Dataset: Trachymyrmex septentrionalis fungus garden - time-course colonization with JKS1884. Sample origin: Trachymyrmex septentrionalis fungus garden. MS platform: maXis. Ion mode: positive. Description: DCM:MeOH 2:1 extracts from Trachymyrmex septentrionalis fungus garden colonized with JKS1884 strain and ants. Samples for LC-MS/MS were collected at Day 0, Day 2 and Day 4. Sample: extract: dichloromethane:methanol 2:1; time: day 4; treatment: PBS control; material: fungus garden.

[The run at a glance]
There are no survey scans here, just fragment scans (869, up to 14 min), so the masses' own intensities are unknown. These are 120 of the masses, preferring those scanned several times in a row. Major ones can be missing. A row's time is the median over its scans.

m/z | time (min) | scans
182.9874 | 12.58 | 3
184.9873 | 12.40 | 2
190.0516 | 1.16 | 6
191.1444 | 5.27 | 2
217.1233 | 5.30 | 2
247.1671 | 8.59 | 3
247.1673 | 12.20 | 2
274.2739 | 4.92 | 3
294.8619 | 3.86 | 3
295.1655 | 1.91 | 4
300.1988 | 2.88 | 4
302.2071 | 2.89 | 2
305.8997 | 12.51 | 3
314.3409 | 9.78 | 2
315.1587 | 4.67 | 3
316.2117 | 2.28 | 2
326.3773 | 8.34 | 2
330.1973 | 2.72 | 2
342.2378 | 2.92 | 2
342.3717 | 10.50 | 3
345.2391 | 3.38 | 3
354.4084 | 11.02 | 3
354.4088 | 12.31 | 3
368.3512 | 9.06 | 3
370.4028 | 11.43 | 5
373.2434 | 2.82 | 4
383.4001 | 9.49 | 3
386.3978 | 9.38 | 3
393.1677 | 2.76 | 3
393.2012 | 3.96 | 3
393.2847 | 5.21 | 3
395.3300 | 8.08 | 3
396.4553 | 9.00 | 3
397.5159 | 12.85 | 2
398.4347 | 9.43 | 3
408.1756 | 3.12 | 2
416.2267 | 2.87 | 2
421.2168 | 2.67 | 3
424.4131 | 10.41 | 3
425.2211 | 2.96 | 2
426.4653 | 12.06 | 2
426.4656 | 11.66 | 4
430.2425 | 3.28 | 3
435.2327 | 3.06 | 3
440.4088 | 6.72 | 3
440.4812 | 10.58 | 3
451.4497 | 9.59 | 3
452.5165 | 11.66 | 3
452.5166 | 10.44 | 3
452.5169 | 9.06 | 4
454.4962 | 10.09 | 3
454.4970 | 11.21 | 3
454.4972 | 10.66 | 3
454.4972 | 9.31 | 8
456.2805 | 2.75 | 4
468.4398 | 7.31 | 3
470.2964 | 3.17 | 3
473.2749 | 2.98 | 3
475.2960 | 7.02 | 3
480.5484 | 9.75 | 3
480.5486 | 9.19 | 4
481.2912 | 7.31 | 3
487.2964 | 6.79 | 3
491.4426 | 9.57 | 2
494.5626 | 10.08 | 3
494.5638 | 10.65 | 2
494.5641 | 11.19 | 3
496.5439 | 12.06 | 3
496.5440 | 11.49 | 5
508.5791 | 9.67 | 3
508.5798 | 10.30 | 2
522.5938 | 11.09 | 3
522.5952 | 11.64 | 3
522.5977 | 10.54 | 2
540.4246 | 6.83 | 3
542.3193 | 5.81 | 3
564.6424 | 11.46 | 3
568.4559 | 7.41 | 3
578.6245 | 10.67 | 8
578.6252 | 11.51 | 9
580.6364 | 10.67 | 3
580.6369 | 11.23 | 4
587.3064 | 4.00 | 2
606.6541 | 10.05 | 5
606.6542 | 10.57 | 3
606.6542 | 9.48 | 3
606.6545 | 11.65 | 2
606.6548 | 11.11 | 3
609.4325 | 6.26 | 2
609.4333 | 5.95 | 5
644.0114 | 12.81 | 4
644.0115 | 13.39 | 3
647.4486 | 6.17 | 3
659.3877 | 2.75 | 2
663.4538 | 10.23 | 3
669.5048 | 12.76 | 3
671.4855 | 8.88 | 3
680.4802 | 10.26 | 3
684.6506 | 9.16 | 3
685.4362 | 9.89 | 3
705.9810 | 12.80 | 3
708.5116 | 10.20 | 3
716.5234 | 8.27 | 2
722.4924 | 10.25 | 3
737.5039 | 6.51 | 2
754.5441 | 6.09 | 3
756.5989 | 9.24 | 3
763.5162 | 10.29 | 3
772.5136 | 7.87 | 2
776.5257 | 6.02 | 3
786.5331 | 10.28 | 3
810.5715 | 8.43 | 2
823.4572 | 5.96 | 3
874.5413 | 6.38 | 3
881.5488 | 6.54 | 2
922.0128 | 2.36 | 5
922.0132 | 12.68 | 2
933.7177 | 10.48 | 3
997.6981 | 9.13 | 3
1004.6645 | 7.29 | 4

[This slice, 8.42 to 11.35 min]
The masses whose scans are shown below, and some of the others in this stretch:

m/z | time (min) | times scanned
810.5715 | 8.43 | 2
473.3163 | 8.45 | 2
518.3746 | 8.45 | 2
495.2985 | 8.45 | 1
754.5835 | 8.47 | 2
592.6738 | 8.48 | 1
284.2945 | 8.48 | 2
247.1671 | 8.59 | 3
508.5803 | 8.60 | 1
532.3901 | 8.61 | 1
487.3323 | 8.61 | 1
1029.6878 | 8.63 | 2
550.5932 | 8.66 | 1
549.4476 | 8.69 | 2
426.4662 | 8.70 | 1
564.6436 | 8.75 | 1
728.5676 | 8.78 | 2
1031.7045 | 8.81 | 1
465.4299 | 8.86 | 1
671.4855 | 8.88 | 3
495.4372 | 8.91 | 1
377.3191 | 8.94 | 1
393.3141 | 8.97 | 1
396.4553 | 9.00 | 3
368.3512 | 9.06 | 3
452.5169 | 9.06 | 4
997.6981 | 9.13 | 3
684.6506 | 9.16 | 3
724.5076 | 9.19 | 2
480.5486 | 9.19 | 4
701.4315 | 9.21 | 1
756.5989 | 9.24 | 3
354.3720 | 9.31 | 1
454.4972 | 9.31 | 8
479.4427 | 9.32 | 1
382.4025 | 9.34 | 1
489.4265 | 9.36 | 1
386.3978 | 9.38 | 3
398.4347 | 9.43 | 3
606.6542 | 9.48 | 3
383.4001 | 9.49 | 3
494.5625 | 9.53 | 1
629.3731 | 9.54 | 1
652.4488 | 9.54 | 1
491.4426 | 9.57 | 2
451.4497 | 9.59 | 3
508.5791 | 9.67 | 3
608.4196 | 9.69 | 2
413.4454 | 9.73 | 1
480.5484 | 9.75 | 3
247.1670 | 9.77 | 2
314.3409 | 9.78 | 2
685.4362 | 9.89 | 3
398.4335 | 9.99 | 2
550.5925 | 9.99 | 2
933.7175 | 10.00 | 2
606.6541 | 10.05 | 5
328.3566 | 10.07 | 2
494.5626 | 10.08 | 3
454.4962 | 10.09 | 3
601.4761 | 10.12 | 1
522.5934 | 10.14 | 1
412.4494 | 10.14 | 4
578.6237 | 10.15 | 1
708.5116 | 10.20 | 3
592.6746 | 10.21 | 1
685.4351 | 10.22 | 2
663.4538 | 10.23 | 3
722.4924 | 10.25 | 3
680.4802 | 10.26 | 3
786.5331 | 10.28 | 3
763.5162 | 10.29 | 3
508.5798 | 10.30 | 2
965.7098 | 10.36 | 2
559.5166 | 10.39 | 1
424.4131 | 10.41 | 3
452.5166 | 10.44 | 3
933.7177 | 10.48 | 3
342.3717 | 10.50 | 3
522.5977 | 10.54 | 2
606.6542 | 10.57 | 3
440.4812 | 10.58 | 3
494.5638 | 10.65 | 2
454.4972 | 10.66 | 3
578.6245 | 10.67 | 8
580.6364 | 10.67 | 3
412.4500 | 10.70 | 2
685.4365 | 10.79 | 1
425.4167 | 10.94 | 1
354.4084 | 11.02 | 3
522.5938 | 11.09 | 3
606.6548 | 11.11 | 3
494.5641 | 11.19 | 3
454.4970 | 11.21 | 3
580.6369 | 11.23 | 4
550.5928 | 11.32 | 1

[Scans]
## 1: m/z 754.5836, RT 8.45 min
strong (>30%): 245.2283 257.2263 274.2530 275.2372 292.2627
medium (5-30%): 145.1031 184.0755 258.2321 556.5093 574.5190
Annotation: Ion C43H80NO9+, likely [M+H]+ of C43H79NO9; structure open. Likely class: Sphingolipids.
Annotated peaks: m/z 184.0755 C12H10NO+; m/z 245.2283 C18H29+; m/z 257.2263 C19H29+; m/z 274.2530 C19H32N+; m/z 275.2372 C19H31O+

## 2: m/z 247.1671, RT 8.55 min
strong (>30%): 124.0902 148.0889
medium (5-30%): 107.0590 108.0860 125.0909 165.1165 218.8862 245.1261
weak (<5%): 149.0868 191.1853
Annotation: The ion is C12H19N6+. This scan alone may not settle the call. Some main peaks are unassigned, so the spectrum may be mixed.

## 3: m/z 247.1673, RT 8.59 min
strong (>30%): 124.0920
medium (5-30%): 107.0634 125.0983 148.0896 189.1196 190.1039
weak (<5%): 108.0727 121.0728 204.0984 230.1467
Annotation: The ion is C12H19N6+. This scan alone may not settle the call. Some main peaks are unassigned, so the spectrum may be mixed.

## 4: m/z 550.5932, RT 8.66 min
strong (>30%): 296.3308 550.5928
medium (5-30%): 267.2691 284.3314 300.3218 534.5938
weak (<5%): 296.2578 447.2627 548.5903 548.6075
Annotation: Tentative composition C37H76NO+. This scan alone may not settle the call.
Annotated peaks: m/z 267.2691 C18H35O+; m/z 284.3314 C19H42N+; m/z 296.3308 C20H42N+; m/z 550.5928 C37H76NO+ precursor

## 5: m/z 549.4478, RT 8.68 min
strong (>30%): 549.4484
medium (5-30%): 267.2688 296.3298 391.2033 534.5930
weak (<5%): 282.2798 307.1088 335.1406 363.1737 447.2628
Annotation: The ion is C32H62NaO5+. Another ion of the same compound would help confirm this.

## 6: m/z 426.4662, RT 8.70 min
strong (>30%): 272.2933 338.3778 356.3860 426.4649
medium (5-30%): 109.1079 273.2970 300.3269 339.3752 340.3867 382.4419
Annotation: Tentative composition C28H60NO+.

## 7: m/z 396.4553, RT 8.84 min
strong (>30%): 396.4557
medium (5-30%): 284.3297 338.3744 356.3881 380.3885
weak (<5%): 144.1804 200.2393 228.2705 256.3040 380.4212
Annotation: Tentative composition C27H58N+.

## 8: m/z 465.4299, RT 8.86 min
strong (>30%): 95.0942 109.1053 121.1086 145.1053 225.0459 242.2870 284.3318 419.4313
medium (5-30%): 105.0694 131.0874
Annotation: Unknown.

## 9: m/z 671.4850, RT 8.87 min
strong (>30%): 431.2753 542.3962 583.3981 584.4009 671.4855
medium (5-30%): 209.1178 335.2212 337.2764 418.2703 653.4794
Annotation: Tentative composition C39H68NaO7+. Another ion of the same compound would help confirm this.
Annotated peaks: m/z 209.1178 C12H17O3+; m/z 337.2764 C21H37O3+; m/z 418.2703 C23H39NaO5+•; m/z 542.3962 C32H55NaO5+•; m/z 583.3981 C34H56NaO6+; m/z 653.4794 C39H66NaO6+; m/z 671.4855 C39H68NaO7+ precursor

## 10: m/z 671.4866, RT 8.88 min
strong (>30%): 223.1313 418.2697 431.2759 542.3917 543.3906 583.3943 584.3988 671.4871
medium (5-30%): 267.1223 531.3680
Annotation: Tentative composition C39H68NaO7+. Another ion of the same compound would help confirm this.

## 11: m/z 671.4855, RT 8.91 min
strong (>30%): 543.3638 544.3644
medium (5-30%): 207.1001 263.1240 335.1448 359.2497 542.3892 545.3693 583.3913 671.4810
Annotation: Tentative composition C39H68NaO7+. Another ion of the same compound would help confirm this.

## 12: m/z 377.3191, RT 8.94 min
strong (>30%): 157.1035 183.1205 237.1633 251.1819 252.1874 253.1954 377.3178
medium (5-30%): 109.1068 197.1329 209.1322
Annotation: No confident match or formula.

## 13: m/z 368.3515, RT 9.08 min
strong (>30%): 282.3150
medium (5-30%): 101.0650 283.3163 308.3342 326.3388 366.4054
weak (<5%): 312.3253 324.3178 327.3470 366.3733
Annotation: Tentative composition C23H46NO2+. This scan alone may not settle the call.

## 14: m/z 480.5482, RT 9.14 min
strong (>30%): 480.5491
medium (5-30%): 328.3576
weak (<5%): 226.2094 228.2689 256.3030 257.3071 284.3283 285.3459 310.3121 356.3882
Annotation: Tentative composition C33H70N+.

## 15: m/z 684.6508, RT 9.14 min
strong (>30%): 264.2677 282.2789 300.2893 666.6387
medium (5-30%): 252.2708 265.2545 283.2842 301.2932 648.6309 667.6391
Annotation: Tentatively the lipid Cer 42:0;O4 (C42H85NO5, [M+H]+).
Annotated peaks: m/z 252.2708 C17H34N+; m/z 265.2545 C18H33O+; m/z 282.2789 C18H36NO+; m/z 300.2893 C18H38NO2+; m/z 648.6309 C42H82NO3+; m/z 666.6387 C42H84NO4+

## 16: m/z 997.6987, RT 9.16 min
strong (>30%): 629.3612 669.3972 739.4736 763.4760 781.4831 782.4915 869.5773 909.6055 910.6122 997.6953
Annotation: Tentative composition C61H99NaO7P+. Another ion of the same compound would help confirm this.

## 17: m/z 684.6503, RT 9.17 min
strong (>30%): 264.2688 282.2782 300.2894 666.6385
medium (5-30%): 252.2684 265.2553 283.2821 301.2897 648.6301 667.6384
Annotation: The ion is C42H86NO5+.
Annotated peaks: m/z 252.2684 C17H34N+; m/z 264.2688 C18H34N+; m/z 265.2553 C18H33O+; m/z 300.2894 C18H38NO2+; m/z 301.2897 C22H37+; m/z 648.6301 C42H82NO3+; m/z 666.6385 C42H84NO4+

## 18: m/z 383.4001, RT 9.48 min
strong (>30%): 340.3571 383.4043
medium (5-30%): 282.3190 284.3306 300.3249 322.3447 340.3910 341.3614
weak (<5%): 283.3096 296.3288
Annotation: Tentative composition C24H51N2O+. This scan alone may not settle the call.

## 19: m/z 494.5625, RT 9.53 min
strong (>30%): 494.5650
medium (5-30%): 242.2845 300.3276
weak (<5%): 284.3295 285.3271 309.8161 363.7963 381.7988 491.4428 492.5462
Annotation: Tentative composition C34H72N+. This scan alone may not settle the call.

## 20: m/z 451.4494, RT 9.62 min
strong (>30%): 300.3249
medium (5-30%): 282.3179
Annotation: Tentative composition C30H59O2+. This scan alone may not settle the call. Some main peaks are unassigned, so the spectrum may be mixed.

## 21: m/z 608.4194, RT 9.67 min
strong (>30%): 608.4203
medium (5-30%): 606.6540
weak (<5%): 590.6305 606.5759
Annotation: Tentative composition C36H60NNaO3P+. Another ion of the same compound would help confirm this.

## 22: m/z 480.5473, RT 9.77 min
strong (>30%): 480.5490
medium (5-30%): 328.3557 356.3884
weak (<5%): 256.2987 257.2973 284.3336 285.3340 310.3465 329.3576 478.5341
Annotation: Tentative composition C33H70N+. This scan alone may not settle the call.

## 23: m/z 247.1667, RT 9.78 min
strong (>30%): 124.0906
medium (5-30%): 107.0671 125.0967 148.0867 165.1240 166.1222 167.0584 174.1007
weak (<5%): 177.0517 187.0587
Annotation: The ion is C12H19N6+. This scan alone may not settle the call. Some main peaks are unassigned, so the spectrum may be mixed.

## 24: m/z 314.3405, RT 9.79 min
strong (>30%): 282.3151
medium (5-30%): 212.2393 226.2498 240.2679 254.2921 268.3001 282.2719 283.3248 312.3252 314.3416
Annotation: Tentative composition C20H44NO+. This scan alone may not settle the call.
Annotated peaks: m/z 212.2393 C14H30N+; m/z 268.3001 C18H38N+; m/z 282.3151 C19H40N+; m/z 314.3416 C20H44NO+ precursor

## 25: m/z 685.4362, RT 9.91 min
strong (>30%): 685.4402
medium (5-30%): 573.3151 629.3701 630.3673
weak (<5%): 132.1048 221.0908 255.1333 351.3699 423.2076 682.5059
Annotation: The ion is C42H63NaO4P+. Another ion of the same compound would help confirm this.

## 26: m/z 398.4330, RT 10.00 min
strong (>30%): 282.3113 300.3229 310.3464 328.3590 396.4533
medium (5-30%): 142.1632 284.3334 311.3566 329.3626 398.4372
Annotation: Tentative composition C26H56NO+. This scan alone may not settle the call.

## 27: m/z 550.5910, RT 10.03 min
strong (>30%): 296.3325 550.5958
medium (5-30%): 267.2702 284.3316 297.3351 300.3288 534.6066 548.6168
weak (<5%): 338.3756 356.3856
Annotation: Tentative composition C37H76NO+. This scan alone may not settle the call.
Annotated peaks: m/z 267.2702 C18H35O+; m/z 284.3316 C19H42N+; m/z 296.3325 C20H42N+; m/z 300.3288 C19H42NO+; m/z 550.5958 C37H76NO+ precursor

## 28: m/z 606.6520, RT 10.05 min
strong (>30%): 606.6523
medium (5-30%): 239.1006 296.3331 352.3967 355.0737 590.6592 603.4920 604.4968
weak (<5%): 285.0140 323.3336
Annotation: Reads as siloxane background ion. This scan alone may not settle the call.

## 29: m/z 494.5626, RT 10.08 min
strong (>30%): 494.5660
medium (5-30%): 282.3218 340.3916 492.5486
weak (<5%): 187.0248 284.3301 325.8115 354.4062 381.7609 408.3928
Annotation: Tentative composition C34H72N+. This scan alone may not settle the call.

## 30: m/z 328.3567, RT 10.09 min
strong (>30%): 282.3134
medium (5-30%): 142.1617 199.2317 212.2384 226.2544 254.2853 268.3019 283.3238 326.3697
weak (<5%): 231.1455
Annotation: The ion is C21H46NO+. This scan alone may not settle the call.

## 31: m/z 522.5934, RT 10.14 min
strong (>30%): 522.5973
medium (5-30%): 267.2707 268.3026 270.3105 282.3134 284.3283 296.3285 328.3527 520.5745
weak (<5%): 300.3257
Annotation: The ion is C36H76N+. This scan alone may not settle the call.

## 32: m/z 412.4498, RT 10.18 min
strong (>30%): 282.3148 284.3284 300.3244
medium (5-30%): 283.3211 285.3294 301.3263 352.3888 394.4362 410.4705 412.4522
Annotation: The ion is C27H58NO+. This scan alone may not settle the call.

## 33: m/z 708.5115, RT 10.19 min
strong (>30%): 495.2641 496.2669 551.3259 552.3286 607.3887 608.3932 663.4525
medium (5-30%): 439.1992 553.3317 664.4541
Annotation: Tentative formulas, best first: C37H75NO9P+ 0.10.

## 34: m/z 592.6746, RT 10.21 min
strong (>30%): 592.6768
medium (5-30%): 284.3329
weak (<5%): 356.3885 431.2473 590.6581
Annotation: The ion is C41H86N+.

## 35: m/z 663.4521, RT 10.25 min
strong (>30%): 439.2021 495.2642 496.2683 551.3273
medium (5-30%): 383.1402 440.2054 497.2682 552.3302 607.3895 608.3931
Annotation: Tentative composition C42H64O4P+. Another ion of the same compound would help confirm this.

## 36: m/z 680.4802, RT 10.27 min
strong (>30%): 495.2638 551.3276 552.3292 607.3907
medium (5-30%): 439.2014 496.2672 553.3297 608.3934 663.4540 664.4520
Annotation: Tentative composition C42H67NO4P+. Likely class: Organic phosphoric acids and derivatives.
Annotated peaks: m/z 551.3276 C34H48O4P+; m/z 607.3907 C38H56O4P+; m/z 663.4540 C42H64O4P+; m/z 664.4520 C41H63NO4P+

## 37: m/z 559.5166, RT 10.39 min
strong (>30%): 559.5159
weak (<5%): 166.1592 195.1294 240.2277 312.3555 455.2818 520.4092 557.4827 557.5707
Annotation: The ion is C34H68N2NaO2+. Another ion of the same compound would help confirm this.

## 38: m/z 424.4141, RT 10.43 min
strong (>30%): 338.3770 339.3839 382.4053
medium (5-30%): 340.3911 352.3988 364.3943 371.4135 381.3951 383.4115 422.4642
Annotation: Tentative composition C27H54NO2+. This scan alone may not settle the call.

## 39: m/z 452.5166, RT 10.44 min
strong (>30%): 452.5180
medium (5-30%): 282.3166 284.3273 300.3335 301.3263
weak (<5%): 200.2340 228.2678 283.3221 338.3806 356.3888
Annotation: Tentative composition C31H66N+. This scan alone may not settle the call.

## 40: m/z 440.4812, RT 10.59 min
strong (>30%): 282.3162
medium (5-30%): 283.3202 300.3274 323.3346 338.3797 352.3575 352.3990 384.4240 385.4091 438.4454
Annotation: Tentative composition C29H62NO+.
Annotated peaks: m/z 282.3162 C19H40N+; m/z 300.3274 C19H42NO+; m/z 338.3797 C23H48N+; m/z 384.4240 C25H54NO+

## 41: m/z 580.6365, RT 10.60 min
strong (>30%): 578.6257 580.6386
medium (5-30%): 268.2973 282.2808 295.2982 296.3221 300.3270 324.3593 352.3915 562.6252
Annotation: Tentative composition C39H82NO+.

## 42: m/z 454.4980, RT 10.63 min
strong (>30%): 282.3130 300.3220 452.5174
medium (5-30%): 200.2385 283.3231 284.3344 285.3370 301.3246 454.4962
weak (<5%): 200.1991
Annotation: Tentative composition C30H64NO+. This scan alone may not settle the call. Some main peaks are unassigned, so the spectrum may be mixed.

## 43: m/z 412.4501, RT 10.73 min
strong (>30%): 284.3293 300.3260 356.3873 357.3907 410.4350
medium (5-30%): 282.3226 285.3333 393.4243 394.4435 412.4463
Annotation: Tentative composition C27H58NO+. This scan alone may not settle the call.

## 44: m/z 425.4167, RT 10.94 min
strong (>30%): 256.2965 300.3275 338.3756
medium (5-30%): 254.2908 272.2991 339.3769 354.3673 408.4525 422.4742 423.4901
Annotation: Tentative composition C27H54NO2+. The selected precursor is its M+1 isotope peak.

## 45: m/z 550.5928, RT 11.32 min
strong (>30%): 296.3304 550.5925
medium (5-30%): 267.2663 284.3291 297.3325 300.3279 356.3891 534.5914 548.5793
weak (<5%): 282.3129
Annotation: Tentative composition C37H76NO+. This scan alone may not settle the call.

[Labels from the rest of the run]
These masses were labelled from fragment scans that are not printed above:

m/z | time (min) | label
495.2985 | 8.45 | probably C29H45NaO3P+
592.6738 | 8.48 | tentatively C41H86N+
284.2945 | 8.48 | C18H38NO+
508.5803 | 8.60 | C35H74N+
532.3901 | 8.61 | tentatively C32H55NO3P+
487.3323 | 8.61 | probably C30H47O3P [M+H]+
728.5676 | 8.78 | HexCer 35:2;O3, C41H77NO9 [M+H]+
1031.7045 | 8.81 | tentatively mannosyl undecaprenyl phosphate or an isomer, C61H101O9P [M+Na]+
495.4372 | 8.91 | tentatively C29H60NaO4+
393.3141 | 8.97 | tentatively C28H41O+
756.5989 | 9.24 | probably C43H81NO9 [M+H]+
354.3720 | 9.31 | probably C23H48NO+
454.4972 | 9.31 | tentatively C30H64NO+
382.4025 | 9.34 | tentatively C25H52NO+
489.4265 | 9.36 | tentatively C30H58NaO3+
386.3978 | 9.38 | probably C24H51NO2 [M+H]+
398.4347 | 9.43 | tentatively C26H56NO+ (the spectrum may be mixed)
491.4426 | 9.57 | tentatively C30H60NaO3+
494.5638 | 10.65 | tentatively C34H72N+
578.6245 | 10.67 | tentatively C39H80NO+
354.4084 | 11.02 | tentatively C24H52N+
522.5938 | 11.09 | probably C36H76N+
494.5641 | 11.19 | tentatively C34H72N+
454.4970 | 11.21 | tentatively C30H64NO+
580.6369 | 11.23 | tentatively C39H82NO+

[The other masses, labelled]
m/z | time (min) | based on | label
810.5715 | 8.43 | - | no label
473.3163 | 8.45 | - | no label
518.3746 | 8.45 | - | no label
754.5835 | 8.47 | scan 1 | probably C43H79NO9 [M+H]+
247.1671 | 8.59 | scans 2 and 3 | probably C12H19N6+ (the spectrum may be mixed)
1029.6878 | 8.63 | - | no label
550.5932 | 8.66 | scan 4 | tentatively C37H76NO+
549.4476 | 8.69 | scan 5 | probably C32H62NaO5+
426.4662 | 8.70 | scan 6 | tentatively C28H60NO+
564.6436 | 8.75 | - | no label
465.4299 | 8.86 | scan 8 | no label
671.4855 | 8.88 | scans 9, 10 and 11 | tentatively C39H68NaO7+
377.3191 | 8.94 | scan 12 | no label
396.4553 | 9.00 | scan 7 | tentatively C27H58N+
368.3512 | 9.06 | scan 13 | tentatively C23H46NO2+
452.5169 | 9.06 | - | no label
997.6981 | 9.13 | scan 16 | tentatively C61H99NaO7P+
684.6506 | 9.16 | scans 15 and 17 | tentatively Cer 42:0;O4, C42H85NO5 [M+H]+
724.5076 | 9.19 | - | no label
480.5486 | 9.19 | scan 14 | tentatively C33H70N+
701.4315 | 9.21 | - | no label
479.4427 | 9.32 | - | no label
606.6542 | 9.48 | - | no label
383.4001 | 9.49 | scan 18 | tentatively C24H51N2O+
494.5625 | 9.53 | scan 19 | tentatively C34H72N+
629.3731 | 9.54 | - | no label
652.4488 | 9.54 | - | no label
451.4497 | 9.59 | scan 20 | tentatively C30H59O2+ (the spectrum may be mixed)
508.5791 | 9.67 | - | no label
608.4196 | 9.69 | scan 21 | tentatively C36H60NNaO3P+
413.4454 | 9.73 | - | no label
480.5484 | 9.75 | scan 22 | tentatively C33H70N+
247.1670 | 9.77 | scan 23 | probably C12H19N6+ (the spectrum may be mixed)
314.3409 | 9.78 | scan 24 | tentatively C20H44NO+
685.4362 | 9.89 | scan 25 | probably C42H63NaO4P+
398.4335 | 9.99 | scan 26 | tentatively C26H56NO+
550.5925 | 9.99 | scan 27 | tentatively C37H76NO+
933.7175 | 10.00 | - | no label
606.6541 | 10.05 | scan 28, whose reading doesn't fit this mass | no label
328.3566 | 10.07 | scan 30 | probably C21H46NO+
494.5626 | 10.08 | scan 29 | tentatively C34H72N+
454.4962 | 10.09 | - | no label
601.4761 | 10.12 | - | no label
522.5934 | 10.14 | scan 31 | probably C36H76N+
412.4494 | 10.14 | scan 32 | probably C27H58NO+
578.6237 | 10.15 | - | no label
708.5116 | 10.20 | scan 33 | no label
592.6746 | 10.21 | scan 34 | probably C41H86N+
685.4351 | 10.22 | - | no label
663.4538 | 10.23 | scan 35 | tentatively C42H64O4P+
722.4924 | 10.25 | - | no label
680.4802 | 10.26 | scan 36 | tentatively C42H67NO4P+
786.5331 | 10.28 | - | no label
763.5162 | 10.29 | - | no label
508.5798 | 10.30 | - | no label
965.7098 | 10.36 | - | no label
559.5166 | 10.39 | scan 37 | probably C34H68N2NaO2+
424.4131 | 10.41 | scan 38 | tentatively C27H54NO2+
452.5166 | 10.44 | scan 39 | tentatively C31H66N+
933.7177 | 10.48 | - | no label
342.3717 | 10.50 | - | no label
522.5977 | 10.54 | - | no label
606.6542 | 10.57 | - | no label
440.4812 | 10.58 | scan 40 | tentatively C29H62NO+
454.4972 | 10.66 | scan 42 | tentatively C30H64NO+ (the spectrum may be mixed)
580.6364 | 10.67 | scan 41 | tentatively C39H82NO+
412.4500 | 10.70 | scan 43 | tentatively C27H58NO+
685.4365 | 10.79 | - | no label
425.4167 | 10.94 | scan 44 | perhaps an isotope peak of C27H54NO2+
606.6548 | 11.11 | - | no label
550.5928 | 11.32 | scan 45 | tentatively C37H76NO+